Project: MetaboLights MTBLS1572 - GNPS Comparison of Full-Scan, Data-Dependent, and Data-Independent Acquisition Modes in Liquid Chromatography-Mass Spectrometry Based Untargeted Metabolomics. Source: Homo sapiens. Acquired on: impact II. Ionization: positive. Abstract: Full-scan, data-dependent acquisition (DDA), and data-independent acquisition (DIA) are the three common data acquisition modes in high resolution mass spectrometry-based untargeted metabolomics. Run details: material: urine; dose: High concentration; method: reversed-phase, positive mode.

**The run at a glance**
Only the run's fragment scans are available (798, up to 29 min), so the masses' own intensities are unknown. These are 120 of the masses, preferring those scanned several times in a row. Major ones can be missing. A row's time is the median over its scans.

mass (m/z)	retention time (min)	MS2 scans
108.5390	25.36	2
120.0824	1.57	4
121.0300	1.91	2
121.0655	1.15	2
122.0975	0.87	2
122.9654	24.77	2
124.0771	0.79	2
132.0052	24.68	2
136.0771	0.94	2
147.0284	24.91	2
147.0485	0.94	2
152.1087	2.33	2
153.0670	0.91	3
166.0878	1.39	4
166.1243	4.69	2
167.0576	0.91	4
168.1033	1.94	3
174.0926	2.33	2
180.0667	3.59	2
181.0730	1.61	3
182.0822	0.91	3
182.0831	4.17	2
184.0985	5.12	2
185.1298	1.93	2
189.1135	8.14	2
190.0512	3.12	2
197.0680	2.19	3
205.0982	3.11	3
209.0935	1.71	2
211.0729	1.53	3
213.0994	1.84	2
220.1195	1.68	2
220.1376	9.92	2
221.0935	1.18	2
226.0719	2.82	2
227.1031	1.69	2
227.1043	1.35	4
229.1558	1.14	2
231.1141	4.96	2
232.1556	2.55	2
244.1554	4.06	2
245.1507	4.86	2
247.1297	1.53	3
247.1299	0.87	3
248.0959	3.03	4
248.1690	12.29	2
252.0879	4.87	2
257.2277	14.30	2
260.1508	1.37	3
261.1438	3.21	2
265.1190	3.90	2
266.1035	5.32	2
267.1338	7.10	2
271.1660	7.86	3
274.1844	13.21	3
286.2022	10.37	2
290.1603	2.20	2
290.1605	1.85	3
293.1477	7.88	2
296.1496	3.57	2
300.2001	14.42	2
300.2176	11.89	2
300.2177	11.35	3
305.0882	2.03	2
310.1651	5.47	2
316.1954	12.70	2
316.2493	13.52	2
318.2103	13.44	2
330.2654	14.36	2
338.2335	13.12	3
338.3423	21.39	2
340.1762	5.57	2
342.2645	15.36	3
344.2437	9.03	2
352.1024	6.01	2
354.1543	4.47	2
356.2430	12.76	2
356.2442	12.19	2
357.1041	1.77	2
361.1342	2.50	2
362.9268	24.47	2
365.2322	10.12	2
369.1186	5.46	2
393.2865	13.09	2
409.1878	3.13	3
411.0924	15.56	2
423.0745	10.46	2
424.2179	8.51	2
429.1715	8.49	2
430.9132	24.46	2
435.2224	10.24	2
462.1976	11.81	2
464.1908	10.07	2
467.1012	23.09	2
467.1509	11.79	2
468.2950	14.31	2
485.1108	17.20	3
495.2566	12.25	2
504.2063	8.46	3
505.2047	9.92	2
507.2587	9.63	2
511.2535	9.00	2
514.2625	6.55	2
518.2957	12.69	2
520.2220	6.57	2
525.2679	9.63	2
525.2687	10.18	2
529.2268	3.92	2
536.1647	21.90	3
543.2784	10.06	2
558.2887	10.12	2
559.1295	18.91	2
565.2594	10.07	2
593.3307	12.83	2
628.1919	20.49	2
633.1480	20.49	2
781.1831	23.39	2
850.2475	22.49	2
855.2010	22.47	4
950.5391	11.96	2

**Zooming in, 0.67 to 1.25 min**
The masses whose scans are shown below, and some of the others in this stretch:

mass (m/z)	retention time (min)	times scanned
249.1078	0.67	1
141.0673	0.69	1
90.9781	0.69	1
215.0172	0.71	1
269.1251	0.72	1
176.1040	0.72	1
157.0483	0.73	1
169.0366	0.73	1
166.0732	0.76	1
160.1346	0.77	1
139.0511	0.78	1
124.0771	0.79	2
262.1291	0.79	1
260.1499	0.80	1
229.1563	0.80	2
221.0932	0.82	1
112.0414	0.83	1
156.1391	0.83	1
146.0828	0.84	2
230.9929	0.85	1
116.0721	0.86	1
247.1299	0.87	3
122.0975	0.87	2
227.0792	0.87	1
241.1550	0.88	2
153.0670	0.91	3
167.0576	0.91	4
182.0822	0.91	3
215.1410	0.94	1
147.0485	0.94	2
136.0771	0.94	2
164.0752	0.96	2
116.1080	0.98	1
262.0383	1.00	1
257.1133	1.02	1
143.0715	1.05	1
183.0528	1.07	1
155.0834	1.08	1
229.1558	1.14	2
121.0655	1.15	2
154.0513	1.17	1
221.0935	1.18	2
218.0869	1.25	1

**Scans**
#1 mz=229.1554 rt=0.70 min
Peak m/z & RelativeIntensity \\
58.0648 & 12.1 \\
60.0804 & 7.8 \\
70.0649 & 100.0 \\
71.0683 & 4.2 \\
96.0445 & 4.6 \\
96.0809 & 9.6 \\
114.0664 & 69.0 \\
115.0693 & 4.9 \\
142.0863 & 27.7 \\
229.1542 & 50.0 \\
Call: Composition C11H21N2O3+; not identified further. A better scan would help confirm this. Confidence 0.91.
Peak assignments: 58.0648 C3H8N+; 60.0804 C3H10N+; 70.0649 C4H8N+; 96.0445 C5H6NO+; 96.0809 C6H10N+; 142.0863 C7H12NO2+; 229.1542 C11H21N2O3+ precursor

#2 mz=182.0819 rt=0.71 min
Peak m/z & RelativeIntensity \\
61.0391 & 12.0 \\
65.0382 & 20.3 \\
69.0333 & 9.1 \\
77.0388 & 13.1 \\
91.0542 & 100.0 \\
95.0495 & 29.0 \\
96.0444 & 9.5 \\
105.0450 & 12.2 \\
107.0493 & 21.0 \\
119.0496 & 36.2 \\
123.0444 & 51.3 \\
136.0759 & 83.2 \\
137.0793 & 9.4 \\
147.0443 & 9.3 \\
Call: C9H11NO3, [M+H]+: Tyrosine or an isomer (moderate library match). NC(Cc1ccc(O)cc1)C(=O)O.
Peak assignments: 65.0382 C5H5+; 77.0388 C6H5+; 91.0542 C7H7+; 95.0495 C6H7O+; 107.0493 C7H7O+; 119.0496 C8H7O+; 123.0444 C7H7O2+; 136.0759 C8H10NO+; 147.0443 C9H7O2+

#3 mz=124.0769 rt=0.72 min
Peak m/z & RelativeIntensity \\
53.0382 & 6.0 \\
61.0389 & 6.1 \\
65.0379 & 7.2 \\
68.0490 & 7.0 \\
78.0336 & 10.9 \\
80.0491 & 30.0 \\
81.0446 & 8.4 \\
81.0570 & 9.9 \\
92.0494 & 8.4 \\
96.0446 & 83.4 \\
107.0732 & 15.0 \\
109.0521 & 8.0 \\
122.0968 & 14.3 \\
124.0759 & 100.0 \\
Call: Composition C7H10NO+; not identified further. Confidence 1.00. Class: Pyridines and derivatives.
Peak assignments: 53.0382 C4H5+; 65.0379 C5H5+; 68.0490 C4H6N+; 78.0336 C5H4N+; 80.0491 C5H6N+; 92.0494 C6H6N+; 96.0446 C5H6NO+; 124.0759 C7H10NO+ precursor

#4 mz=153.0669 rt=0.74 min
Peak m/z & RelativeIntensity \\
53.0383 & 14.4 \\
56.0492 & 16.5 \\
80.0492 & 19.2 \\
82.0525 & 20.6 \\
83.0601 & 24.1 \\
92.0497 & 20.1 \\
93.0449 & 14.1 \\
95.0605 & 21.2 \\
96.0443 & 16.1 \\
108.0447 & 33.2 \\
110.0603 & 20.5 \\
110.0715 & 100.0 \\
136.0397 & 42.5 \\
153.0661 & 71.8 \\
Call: Likely formula C7H8N2O2 ([M+H]+, ion C7H9N2O2+). Confidence 0.83.
Peak assignments: 53.0383 C4H5+; 56.0492 C3H6N+; 80.0492 C5H6N+; 83.0601 C4H7N2+; 92.0497 C6H6N+; 93.0449 C5H5N2+; 95.0605 C5H7N2+; 96.0443 C5H6NO+; 108.0447 C6H6NO+; 110.0603 C6H8NO+; 136.0397 C7H6NO2+

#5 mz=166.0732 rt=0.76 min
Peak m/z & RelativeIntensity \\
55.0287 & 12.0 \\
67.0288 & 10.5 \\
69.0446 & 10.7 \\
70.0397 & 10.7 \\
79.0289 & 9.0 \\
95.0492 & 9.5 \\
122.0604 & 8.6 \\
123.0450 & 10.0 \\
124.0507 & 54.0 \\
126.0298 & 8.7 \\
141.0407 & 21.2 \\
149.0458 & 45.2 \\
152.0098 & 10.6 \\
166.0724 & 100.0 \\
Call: Likely formula C6H7N5O ([M+H]+, ion C6H8N5O+). Confidence 1.00.
Peak assignments: 55.0287 C2H3N2+; 67.0288 C3H3N2+; 69.0446 C3H5N2+; 79.0289 C4H3N2+; 124.0507 C5H6N3O+; 149.0458 C6H5N4O+; 166.0724 C6H8N5O+ precursor
Ranked candidates for C6H7N5O [M+H]+: 7-MeG, Cn1cnc2nc(N)nc(O)c21: 0.48; 9-Methylguanine, Cn1cnc2c(O)nc(N)nc21: 0.06; 1,6-diamino-5H-imidazo[4,5-c]pyridin-4-one, Nc1cc2c(ncn2N)c(=O)[nH]1: 0.04; 5-amino-3-methyl-2,6-dihydropyrazolo[4,3-d]pyrimidin-7-one, Cc1[nH]nc2c(=O)[nH]c(N)nc12: 0.04; other: 0.38

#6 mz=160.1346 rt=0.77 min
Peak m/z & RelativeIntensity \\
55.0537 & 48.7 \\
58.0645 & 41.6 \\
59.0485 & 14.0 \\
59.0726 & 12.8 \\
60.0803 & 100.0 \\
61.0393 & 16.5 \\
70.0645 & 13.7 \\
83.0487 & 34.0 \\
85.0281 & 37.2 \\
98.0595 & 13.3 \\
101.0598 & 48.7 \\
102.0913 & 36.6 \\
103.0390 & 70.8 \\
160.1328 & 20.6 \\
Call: Tentatively (2-hydroxy-4-oxopentyl)-trimethylazanium, CC(=O)CC(O)C[N+](C)(C)C (C8H18NO2, [M]+). Confidence 0.54.
Peak assignments: 55.0537 C4H7+; 58.0645 C3H8N+; 59.0485 C3H7O+; 60.0803 C3H10N+; 70.0645 C4H8N+; 83.0487 C5H7O+; 85.0281 C4H5O2+; 98.0595 C5H8NO+; 101.0598 C5H9O2+; 102.0913 C5H12NO+; 160.1328 C8H18NO2+ precursor
Ranked candidates: (2-hydroxy-4-oxopentyl)-trimethylazanium, CC(=O)CC(O)C[N+](C)(C)C as [M]+: 0.54; 4-aminovaleric acid betaine, CC(CCC(=O)[O-])[N+](C)(C)C as [M+H]+: 0.04; other: 0.42

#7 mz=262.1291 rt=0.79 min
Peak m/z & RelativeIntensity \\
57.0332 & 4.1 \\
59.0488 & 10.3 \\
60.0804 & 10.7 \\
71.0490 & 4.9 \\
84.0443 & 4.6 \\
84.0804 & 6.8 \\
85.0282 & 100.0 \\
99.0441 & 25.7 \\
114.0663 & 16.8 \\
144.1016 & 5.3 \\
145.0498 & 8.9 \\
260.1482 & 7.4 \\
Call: CAR 4:1;O2, C11H19NO6, [M+H]+; acylcarnitine by its class-specific fragments.
Peak assignments: 57.0332 C3H5O+; 59.0488 C3H7O+; 60.0804 C3H10N+; 71.0490 C4H7O+; 84.0443 C4H6NO+; 84.0804 C5H10N+; 85.0282 C4H5O2+; 99.0441 C5H7O2+; 144.1016 C7H14NO2+; 145.0498 C6H9O4+

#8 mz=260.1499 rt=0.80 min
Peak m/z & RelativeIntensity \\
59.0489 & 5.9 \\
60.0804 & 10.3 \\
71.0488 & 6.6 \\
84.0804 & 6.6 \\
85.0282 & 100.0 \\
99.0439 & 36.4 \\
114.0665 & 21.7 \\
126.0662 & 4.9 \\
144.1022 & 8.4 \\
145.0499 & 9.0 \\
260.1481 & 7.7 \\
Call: Fragments are those of a acylcarnitine. Mass fits CAR 5:1;O, C12H21NO5, as [M+H]+. The places of the oxygens and of any double bond are not determined.
Peak assignments: 59.0489 C3H7O+; 60.0804 C3H10N+; 71.0488 C4H7O+; 84.0804 C5H10N+; 85.0282 C4H5O2+; 99.0439 C5H7O2+; 144.1022 C7H14NO2+; 145.0499 C6H9O4+; 260.1481 C12H22NO5+ precursor

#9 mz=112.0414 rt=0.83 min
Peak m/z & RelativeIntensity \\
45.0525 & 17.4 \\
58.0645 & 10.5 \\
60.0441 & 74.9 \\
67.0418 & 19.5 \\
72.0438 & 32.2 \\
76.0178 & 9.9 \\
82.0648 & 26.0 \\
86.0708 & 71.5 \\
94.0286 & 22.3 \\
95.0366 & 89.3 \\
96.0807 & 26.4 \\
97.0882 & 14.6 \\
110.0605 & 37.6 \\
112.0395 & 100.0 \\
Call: Unassigned.

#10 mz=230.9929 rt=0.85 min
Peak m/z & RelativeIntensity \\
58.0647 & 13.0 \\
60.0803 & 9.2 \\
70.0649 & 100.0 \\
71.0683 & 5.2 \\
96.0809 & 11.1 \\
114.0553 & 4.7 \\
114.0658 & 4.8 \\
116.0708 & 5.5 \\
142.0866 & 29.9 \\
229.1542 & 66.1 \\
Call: Unknown.

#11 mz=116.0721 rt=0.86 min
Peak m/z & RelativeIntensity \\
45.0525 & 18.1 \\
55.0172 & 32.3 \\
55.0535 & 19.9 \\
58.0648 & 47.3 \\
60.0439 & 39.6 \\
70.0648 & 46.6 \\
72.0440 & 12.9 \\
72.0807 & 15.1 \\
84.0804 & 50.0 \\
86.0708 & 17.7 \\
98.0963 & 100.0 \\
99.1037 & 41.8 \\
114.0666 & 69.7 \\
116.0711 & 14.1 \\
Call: Likely formula C5H9NO2 ([M+H]+, ion C5H10NO2+).

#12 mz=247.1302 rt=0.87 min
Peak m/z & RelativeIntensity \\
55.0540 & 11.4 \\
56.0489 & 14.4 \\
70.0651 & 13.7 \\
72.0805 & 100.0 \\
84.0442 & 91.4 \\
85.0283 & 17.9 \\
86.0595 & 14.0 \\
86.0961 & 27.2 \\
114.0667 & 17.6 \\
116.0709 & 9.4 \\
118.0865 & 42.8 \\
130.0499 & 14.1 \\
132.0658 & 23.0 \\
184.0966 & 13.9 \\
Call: Tentatively gamma-glutamylvaline, CC(C)C(NC(=O)CCC(N)C(=O)O)C(=O)O (C10H18N2O5, [M+H]+). Confidence 0.67.
Peak assignments: 55.0540 C4H7+; 56.0489 C3H6N+; 70.0651 C4H8N+; 72.0805 C4H10N+; 84.0442 C4H6NO+; 85.0283 C4H5O2+; 86.0595 C4H8NO+; 86.0961 C5H12N+; 116.0709 C5H10NO2+; 118.0865 C5H12NO2+; 130.0499 C5H8NO3+; 132.0658 C5H10NO3+; 184.0966 C9H14NO3+
Ranked candidates for C10H18N2O5 [M+H]+: gamma-glutamylvaline, CC(C)C(NC(=O)CCC(N)C(=O)O)C(=O)O: 0.67; 2-amino-5-[[(1S)-1-carboxybutyl]amino]-5-oxopentanoic acid, CCCC(NC(=O)CCC(N)C(=O)O)C(=O)O: 0.04; other: 0.29

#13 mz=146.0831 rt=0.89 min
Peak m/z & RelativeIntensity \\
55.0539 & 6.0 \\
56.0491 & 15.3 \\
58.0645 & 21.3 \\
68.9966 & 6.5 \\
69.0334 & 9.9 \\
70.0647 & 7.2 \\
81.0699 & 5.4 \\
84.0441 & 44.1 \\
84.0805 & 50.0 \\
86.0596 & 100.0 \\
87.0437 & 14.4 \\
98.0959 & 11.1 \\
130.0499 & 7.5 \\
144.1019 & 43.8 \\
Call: Likely formula C6H11NO3 ([M+H]+, ion C6H12NO3+). Confidence 0.97.
Peak assignments: 55.0539 C4H7+; 56.0491 C3H6N+; 58.0645 C3H8N+; 68.9966 C3HO2+; 69.0334 C4H5O+; 70.0647 C4H8N+; 84.0441 C4H6NO+; 84.0805 C5H10N+; 86.0596 C4H8NO+; 87.0437 C4H7O2+; 130.0499 C5H8NO3+
Ranked candidates for C6H11NO3 [M+H]+: 4-acetamidobutanoate, CC(=O)NCCCC(=O)O: 0.26; other: 0.74

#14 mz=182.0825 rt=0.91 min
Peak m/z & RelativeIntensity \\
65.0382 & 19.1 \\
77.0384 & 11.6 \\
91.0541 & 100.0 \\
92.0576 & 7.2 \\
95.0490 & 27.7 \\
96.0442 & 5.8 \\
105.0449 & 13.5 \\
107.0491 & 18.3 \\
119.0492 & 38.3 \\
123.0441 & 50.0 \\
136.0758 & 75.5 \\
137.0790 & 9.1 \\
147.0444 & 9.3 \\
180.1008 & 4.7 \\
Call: C9H11NO3, seen as [M+H]+. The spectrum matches Tyrosine, NC(Cc1ccc(O)cc1)C(=O)O (MSI level 2).
Peak assignments: 65.0382 C5H5+; 77.0384 C6H5+ phenyl; 91.0541 C7H7+ benzyl/tropylium; 95.0490 C6H7O+ from *c1ccc(O)cc1; 107.0491 C7H7O+ hydroxybenzyl; 119.0492 C8H7O+; 123.0441 C7H7O2+; 136.0758 C8H10NO+ tyrosine immonium; 147.0444 C9H7O2+

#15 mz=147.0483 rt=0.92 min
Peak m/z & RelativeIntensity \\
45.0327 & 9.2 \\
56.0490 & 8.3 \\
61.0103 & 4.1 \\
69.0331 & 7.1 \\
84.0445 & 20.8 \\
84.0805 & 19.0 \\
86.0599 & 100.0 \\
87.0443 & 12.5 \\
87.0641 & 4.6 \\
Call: By mass alone: 87.0443 C4H7O2+, 45.0327 C2H5O+.

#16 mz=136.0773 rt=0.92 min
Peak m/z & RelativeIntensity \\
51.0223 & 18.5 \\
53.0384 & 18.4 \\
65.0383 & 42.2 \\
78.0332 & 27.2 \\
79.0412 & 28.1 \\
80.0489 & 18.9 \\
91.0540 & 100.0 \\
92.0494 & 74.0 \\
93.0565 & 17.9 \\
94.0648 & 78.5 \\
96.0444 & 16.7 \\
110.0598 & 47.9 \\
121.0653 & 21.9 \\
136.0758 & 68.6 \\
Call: Composition C8H10NO+; not identified further. Possibly formed in the source. Confidence 0.97.
Peak assignments: 51.0223 C4H3+; 53.0384 C4H5+; 65.0383 C5H5+; 78.0332 C5H4N+; 80.0489 C5H6N+; 91.0540 C7H7+; 92.0494 C6H6N+; 94.0648 C6H8N+; 96.0444 C5H6NO+; 110.0598 C6H8NO+; 136.0758 C8H10NO+ precursor

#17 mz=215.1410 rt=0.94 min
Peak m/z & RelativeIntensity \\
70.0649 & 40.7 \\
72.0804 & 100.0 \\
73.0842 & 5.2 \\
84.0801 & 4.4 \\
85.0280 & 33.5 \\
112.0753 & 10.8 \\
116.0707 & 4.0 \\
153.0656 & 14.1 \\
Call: Likely formula C10H18N2O3 ([M+H]+, ion C10H19N2O3+). Confidence 0.92.
Peak assignments: 70.0649 C4H8N+; 72.0804 C4H10N+; 84.0801 C5H10N+; 85.0280 C4H5O2+; 112.0753 C6H10NO+; 116.0707 C5H10NO2+; 153.0656 C7H9N2O2+
Ranked candidates for C10H18N2O3 [M+H]+: 1-[2-(propylamino)acetyl]pyrrolidine-2-carboxylic acid, CCCNCC(=O)N1CCCC1C(=O)O: 0.07; Valylproline, CC(C)C(N)C(=O)N1CCCC1C(=O)O: 0.05; 1-[2-(propan-2-ylamino)acetyl]pyrrolidine-2-carboxylic acid, CC(C)NCC(=O)N1CCCC1C(=O)O: 0.04; other: 0.84

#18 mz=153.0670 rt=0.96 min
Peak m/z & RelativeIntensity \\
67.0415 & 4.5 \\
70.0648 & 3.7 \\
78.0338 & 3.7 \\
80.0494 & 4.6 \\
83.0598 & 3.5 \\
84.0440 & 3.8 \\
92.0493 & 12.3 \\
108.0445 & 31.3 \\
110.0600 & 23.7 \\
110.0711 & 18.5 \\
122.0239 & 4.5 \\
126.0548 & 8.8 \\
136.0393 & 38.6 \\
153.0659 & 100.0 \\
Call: Level 3: C7H8N2O2 | [M+H]+ | N1-Methyl-2-pyridone-5-carboxamide or isomer | Cn1cc(C(=N)O)ccc1=O.
Peak assignments: 78.0338 C5H4N+; 80.0494 C5H6N+; 84.0440 C4H6NO+; 92.0493 C6H6N+; 108.0445 C6H6NO+; 110.0600 C6H8NO+; 122.0239 C6H4NO2+; 136.0393 C7H6NO2+

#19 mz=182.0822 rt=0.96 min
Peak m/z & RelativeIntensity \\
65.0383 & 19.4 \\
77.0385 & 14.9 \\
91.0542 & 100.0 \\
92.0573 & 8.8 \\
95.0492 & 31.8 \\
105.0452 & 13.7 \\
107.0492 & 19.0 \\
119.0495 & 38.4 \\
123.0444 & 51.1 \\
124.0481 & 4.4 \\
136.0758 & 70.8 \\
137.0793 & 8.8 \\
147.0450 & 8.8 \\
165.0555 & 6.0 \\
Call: Neutral formula C9H11NO3 ([M+H]+); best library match Tyrosine, SMILES NC(Cc1ccc(O)cc1)C(=O)O.
Peak assignments: 65.0383 C5H5+; 77.0385 C6H5+ phenyl; 91.0542 C7H7+ benzyl/tropylium; 95.0492 C6H7O+ from *c1ccc(O)cc1; 107.0492 C7H7O+ hydroxybenzyl; 119.0495 C8H7O+; 123.0444 C7H7O2+; 136.0758 C8H10NO+ tyrosine immonium; 147.0450 C9H7O2+; 165.0555 C9H9O3+

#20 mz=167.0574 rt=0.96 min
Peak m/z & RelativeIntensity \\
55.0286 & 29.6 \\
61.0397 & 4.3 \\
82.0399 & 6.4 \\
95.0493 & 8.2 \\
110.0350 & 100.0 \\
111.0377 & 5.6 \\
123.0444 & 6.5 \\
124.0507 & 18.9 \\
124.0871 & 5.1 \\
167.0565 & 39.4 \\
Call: Likely formula C6H6N4O2 ([M+H]+, ion C6H7N4O2+). Confidence 0.95.
Peak assignments: 55.0286 C2H3N2+; 82.0399 C3H4N3+; 110.0350 C4H4N3O+; 124.0507 C5H6N3O+; 167.0565 C6H7N4O2+ precursor
Ranked candidates for C6H6N4O2 [M+H]+: 1-Methylxanthine, Cn1c(=O)[nH]c2nc[nH]c2c1=O: 0.09; 5-hydroxy-4,7-dihydro-1H-imidazo[4,5-e][1,4]diazepin-8-one, O=C1NC=C(O)Nc2nc[nH]c21: 0.05; other: 0.86

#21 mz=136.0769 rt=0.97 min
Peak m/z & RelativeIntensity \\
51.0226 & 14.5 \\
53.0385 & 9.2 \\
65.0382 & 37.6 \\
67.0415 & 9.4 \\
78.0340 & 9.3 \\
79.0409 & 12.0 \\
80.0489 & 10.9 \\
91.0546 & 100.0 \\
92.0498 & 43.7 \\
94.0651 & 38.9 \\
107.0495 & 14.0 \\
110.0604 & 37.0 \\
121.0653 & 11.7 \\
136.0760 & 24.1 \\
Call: Composition C8H10NO+; not identified further. Possibly formed in the source. Confidence 0.99.
Peak assignments: 51.0226 C4H3+; 53.0385 C4H5+; 65.0382 C5H5+; 78.0340 C5H4N+; 80.0489 C5H6N+; 91.0546 C7H7+; 92.0498 C6H6N+; 94.0651 C6H8N+; 107.0495 C7H7O+; 110.0604 C6H8NO+; 136.0760 C8H10NO+ precursor

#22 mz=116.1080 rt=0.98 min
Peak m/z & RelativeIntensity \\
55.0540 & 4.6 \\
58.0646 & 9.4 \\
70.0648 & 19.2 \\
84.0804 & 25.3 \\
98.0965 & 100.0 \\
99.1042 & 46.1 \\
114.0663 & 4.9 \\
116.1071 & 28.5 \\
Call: Composition C6H14NO+; not identified further. Confidence 0.92.
Peak assignments: 55.0540 C4H7+; 58.0646 C3H8N+; 70.0648 C4H8N+; 84.0804 C5H10N+; 98.0965 C6H12N+; 116.1071 C6H14NO+ precursor

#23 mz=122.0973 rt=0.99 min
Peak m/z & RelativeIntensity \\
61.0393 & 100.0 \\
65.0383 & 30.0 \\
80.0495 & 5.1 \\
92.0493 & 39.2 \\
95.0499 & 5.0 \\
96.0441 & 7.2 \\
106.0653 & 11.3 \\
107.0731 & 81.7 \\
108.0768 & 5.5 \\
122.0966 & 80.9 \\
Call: Ion formula probably C8H12N+. Confidence 0.53.
Peak assignments: 65.0383 C5H5+; 80.0495 C5H6N+; 92.0493 C6H6N+; 106.0653 C7H8N+; 122.0966 C8H12N+ precursor

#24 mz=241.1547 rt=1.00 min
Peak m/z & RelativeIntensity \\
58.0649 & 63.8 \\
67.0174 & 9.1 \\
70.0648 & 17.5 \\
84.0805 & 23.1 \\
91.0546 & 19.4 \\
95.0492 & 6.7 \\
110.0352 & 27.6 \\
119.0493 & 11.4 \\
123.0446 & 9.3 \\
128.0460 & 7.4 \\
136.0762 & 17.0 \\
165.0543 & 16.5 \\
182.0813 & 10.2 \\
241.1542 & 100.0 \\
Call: Neutral losses: C3H9N to 182.0813. By mass alone: 91.0546 C7H7+, 84.0805 C5H10N+, 70.0648 C4H8N+, 58.0649 C3H8N+. Possible markers: 91.0546 (benzyl or tropylium), 84.0805 (lysine or pipecolate immonium), 70.0648 (proline immonium). Candidate ion formulas, none certain: C12H21N2O3+ 0.26.

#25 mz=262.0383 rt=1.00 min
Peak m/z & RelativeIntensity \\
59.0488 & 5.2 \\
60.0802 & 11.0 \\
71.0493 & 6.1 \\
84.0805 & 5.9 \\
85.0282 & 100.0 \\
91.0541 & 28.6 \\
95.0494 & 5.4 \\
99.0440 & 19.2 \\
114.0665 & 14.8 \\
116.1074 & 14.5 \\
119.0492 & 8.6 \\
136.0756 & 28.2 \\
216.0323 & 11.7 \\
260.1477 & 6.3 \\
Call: Ion formula probably C9H12NO6S+. Confidence 0.61.
Peak assignments: 59.0488 C3H7O+; 71.0493 C4H7O+; 84.0805 C5H10N+; 85.0282 C4H5O2+; 91.0541 C7H7+; 95.0494 C6H7O+; 99.0440 C5H7O2+; 119.0492 C8H7O+; 136.0756 C8H10NO+; 216.0323 C8H10NO4S+
Ranked candidates for C9H11NO6S [M+H]+: tyrosine O-sulfate, NC(Cc1ccc(OS(=O)(=O)O)cc1)C(=O)O: 0.39; N-sulfotyrosine, O=C(O)C(Cc1ccc(O)cc1)NS(=O)(=O)O: 0.08; other: 0.53

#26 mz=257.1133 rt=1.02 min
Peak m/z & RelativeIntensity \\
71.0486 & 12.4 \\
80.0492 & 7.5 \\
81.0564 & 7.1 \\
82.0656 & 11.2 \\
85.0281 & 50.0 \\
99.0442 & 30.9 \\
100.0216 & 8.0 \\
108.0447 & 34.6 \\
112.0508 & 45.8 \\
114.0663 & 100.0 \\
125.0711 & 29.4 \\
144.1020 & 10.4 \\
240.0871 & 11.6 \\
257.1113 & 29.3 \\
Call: Likely formula C11H16N2O5 ([M+H]+, ion C11H17N2O5+). Confidence 0.86.
Peak assignments: 71.0486 C4H7O+; 80.0492 C5H6N+; 82.0656 C5H8N+; 85.0281 C4H5O2+; 99.0442 C5H7O2+; 108.0447 C6H6NO+; 125.0711 C6H9N2O+; 144.1020 C7H14NO2+; 240.0871 C11H14NO5+; 257.1113 C11H17N2O5+ precursor
Ranked candidates for C11H16N2O5 [M+H]+: 1-(beta-Ribofuranosyl)-1,4-dihydronicotinamide, NC(=O)C1=CN(C2OC(CO)C(O)C2O)C=CC1: 0.49; other: 0.51

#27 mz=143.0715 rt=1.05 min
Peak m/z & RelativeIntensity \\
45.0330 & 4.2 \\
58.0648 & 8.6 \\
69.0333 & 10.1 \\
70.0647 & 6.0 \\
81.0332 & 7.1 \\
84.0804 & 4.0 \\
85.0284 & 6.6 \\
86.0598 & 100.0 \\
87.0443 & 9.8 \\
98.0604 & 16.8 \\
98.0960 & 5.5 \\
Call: Ion formula probably C7H11O3+. Some main peaks are unassigned, so the spectrum may be mixed.

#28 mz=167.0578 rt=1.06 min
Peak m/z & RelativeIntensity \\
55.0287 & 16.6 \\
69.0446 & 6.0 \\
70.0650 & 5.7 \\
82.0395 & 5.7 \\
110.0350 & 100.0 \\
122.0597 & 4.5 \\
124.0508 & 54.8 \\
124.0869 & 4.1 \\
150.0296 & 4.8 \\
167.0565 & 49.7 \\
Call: Likely formula C6H6N4O2 ([M+H]+, ion C6H7N4O2+). Confidence 0.95.
Peak assignments: 55.0287 C2H3N2+; 69.0446 C3H5N2+; 82.0395 C3H4N3+; 110.0350 C4H4N3O+; 124.0508 C5H6N3O+; 150.0296 C6H4N3O2+; 167.0565 C6H7N4O2+ precursor
Ranked candidates for C6H6N4O2 [M+H]+: 1-Methylxanthine, Cn1c(=O)[nH]c2nc[nH]c2c1=O: 0.09; 5-hydroxy-4,7-dihydro-1H-imidazo[4,5-e][1,4]diazepin-8-one, O=C1NC=C(O)Nc2nc[nH]c21: 0.05; other: 0.86

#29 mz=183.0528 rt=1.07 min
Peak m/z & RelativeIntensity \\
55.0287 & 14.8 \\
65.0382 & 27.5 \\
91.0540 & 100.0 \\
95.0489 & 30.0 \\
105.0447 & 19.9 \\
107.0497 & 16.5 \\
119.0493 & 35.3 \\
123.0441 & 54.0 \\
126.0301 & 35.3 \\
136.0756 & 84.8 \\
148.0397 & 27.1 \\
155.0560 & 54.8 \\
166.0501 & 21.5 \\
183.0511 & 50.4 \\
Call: Likely formula C6H6N4O3 ([M+H]+, ion C6H7N4O3+).

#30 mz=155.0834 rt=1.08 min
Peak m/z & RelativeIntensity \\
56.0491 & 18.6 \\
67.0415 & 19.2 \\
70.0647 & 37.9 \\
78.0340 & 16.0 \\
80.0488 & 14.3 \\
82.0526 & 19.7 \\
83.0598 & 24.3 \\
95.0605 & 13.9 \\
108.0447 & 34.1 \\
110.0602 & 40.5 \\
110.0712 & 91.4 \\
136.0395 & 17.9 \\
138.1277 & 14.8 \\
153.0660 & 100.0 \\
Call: Composition C7H11N2O2+; not identified further. Confidence 0.92.
Peak assignments: 56.0491 C3H6N+; 70.0647 C4H8N+; 78.0340 C5H4N+; 80.0488 C5H6N+; 83.0598 C4H7N2+; 95.0605 C5H7N2+; 108.0447 C6H6NO+; 110.0602 C6H8NO+

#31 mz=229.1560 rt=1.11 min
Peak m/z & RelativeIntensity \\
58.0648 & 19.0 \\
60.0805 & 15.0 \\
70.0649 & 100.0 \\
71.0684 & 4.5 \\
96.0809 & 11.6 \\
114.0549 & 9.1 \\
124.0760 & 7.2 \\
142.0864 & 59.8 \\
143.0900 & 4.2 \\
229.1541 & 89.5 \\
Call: Composition C11H21N2O3+; not identified further. Confidence 0.99.
Peak assignments: 58.0648 C3H8N+; 60.0805 C3H10N+; 70.0649 C4H8N+; 96.0809 C6H10N+; 114.0549 C5H8NO2+; 124.0760 C7H10NO+; 142.0864 C7H12NO2+; 229.1541 C11H21N2O3+ precursor

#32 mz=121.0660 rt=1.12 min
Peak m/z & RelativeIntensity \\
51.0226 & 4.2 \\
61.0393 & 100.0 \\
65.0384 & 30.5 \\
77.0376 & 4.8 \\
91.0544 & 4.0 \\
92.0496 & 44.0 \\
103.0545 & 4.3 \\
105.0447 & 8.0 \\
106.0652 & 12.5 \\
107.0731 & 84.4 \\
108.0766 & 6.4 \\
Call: The ion at 61.0393 would be the monomer if this is a proton-bound dimer.

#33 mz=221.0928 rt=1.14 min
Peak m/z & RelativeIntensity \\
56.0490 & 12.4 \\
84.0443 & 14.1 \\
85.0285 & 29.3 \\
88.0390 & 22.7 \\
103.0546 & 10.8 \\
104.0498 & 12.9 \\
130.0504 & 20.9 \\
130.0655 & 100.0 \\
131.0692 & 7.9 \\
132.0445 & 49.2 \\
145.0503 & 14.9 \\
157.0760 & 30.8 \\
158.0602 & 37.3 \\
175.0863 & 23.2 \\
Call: Likely formula C11H12N2O3 ([M+H]+, ion C11H13N2O3+). Confidence 0.95.
Peak assignments: 56.0490 C3H6N+; 84.0443 C4H6NO+; 85.0285 C4H5O2+; 88.0390 C3H6NO2+; 103.0546 C8H7+; 104.0498 C7H6N+; 130.0504 C5H8NO3+; 130.0655 C9H8N+; 132.0445 C8H6NO+; 157.0760 C10H9N2+; 158.0602 C10H8NO+; 175.0863 C10H11N2O+
Ranked candidates for C11H12N2O3 [M+H]+: Oxindolylalanine, NC(CC1C(=O)Nc2ccccc21)C(=O)O: 0.39; 2-amino-3-(3-hydroxyindol-3-yl)propanoic acid, NC(CC1(O)C=Nc2ccccc21)C(=O)O: 0.05; 2-(3-amino-2-oxo-3,4-dihydro-1H-quinolin-4-yl)acetic acid, NC1C(=O)Nc2ccccc2C1CC(=O)O: 0.04; NC1CC2(O)C(O)c3ccccc3N2C1=O (in silico): 0.03; other: 0.49

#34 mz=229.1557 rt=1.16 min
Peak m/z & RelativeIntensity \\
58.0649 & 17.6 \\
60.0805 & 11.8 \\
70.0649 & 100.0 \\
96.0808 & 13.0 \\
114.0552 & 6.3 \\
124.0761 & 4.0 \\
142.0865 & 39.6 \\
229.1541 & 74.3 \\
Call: Composition C11H21N2O3+; not identified further. Confidence 0.99.
Peak assignments: 58.0649 C3H8N+; 60.0805 C3H10N+; 70.0649 C4H8N+; 96.0808 C6H10N+; 114.0552 C5H8NO2+; 124.0761 C7H10NO+; 142.0865 C7H12NO2+; 229.1541 C11H21N2O3+ precursor

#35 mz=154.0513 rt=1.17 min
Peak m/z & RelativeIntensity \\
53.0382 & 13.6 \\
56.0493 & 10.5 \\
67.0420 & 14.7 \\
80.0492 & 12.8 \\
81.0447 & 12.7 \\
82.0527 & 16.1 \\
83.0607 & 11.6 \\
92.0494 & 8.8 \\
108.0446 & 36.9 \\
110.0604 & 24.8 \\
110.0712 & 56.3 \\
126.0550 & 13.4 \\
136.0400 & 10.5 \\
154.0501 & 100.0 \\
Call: Likely formula C7H7NO3 ([M+H]+, ion C7H8NO3+). Confidence 0.95.
Peak assignments: 53.0382 C4H5+; 56.0493 C3H6N+; 80.0492 C5H6N+; 92.0494 C6H6N+; 108.0446 C6H6NO+; 110.0604 C6H8NO+; 126.0550 C6H8NO2+; 136.0400 C7H6NO2+; 154.0501 C7H8NO3+ precursor

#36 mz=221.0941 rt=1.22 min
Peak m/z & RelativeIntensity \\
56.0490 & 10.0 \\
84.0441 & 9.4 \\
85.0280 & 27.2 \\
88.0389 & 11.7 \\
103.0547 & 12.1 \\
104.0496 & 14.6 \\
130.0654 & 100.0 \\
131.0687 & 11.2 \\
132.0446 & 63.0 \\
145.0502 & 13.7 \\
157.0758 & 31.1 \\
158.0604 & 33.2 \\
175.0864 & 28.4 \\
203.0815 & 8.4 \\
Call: Likely formula C11H12N2O3 ([M+H]+, ion C11H13N2O3+). Confidence 0.96. Class: Indoles and derivatives.
Peak assignments: 56.0490 C3H6N+; 84.0441 C4H6NO+; 85.0280 C4H5O2+; 88.0389 C3H6NO2+; 103.0547 C8H7+; 104.0496 C7H6N+; 130.0654 C9H8N+; 132.0446 C8H6NO+; 157.0758 C10H9N2+; 158.0604 C10H8NO+; 175.0864 C10H11N2O+; 203.0815 C11H11N2O2+
Ranked candidates for C11H12N2O3 [M+H]+: Oxindolylalanine, NC(CC1C(=O)Nc2ccccc21)C(=O)O: 0.39; 2-amino-3-(3-hydroxyindol-3-yl)propanoic acid, NC(CC1(O)C=Nc2ccccc21)C(=O)O: 0.05; 2-(3-amino-2-oxo-3,4-dihydro-1H-quinolin-4-yl)acetic acid, NC1C(=O)Nc2ccccc2C1CC(=O)O: 0.04; NC1CC2(O)C(O)c3ccccc3N2C1=O (in silico): 0.03; other: 0.49

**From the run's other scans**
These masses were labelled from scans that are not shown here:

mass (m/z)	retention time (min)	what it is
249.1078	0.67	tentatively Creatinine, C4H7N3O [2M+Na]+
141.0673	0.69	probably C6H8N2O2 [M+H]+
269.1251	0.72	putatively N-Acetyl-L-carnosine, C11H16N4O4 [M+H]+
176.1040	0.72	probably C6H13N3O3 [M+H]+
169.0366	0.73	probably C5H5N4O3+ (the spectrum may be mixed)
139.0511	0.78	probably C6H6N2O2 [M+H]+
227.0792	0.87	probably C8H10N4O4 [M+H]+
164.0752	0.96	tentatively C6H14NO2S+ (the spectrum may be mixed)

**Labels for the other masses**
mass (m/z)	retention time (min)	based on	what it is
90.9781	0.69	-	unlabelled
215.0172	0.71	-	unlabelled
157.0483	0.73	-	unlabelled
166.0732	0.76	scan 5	probably C6H7N5O [M+H]+
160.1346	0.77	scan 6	tentatively (2-hydroxy-4-oxopentyl)-trimethylazanium, C8H18NO2 [M]+
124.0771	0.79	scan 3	C7H10NO+
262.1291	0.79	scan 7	CAR 4:1;O2, C11H19NO6 [M+H]+
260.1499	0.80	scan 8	CAR 5:1;O, C12H21NO5 [M+H]+
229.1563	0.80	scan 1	probably C11H21N2O3+
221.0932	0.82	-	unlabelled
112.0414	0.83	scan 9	unlabelled
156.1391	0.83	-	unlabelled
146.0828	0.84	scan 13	probably C6H11NO3 [M+H]+
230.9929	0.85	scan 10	unlabelled
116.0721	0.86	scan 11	probably C5H9NO2 [M+H]+
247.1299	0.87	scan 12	tentatively gamma-glutamylvaline, C10H18N2O5 [M+H]+
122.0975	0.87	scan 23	tentatively C8H12N+
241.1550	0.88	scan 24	unlabelled
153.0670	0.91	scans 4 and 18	tentatively N1-Methyl-2-pyridone-5-carboxamide or an isomer, C7H8N2O2 [M+H]+
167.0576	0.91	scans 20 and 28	probably C6H6N4O2 [M+H]+
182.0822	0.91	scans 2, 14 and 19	putatively Tyrosine, C9H11NO3 [M+H]+
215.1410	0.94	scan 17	probably C10H18N2O3 [M+H]+
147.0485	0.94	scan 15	unlabelled
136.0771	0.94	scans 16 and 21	C8H10NO+
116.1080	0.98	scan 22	C6H14NO+
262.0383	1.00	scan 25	tentatively C9H12NO6S+
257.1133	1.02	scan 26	probably C11H16N2O5 [M+H]+
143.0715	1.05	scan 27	tentatively C7H11O3+ (the spectrum may be mixed)
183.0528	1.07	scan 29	probably C6H6N4O3 [M+H]+
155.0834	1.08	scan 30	C7H11N2O2+
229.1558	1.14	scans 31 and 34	C11H21N2O3+
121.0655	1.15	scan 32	unlabelled
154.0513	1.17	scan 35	probably C7H7NO3 [M+H]+
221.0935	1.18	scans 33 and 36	probably C11H12N2O3 [M+H]+
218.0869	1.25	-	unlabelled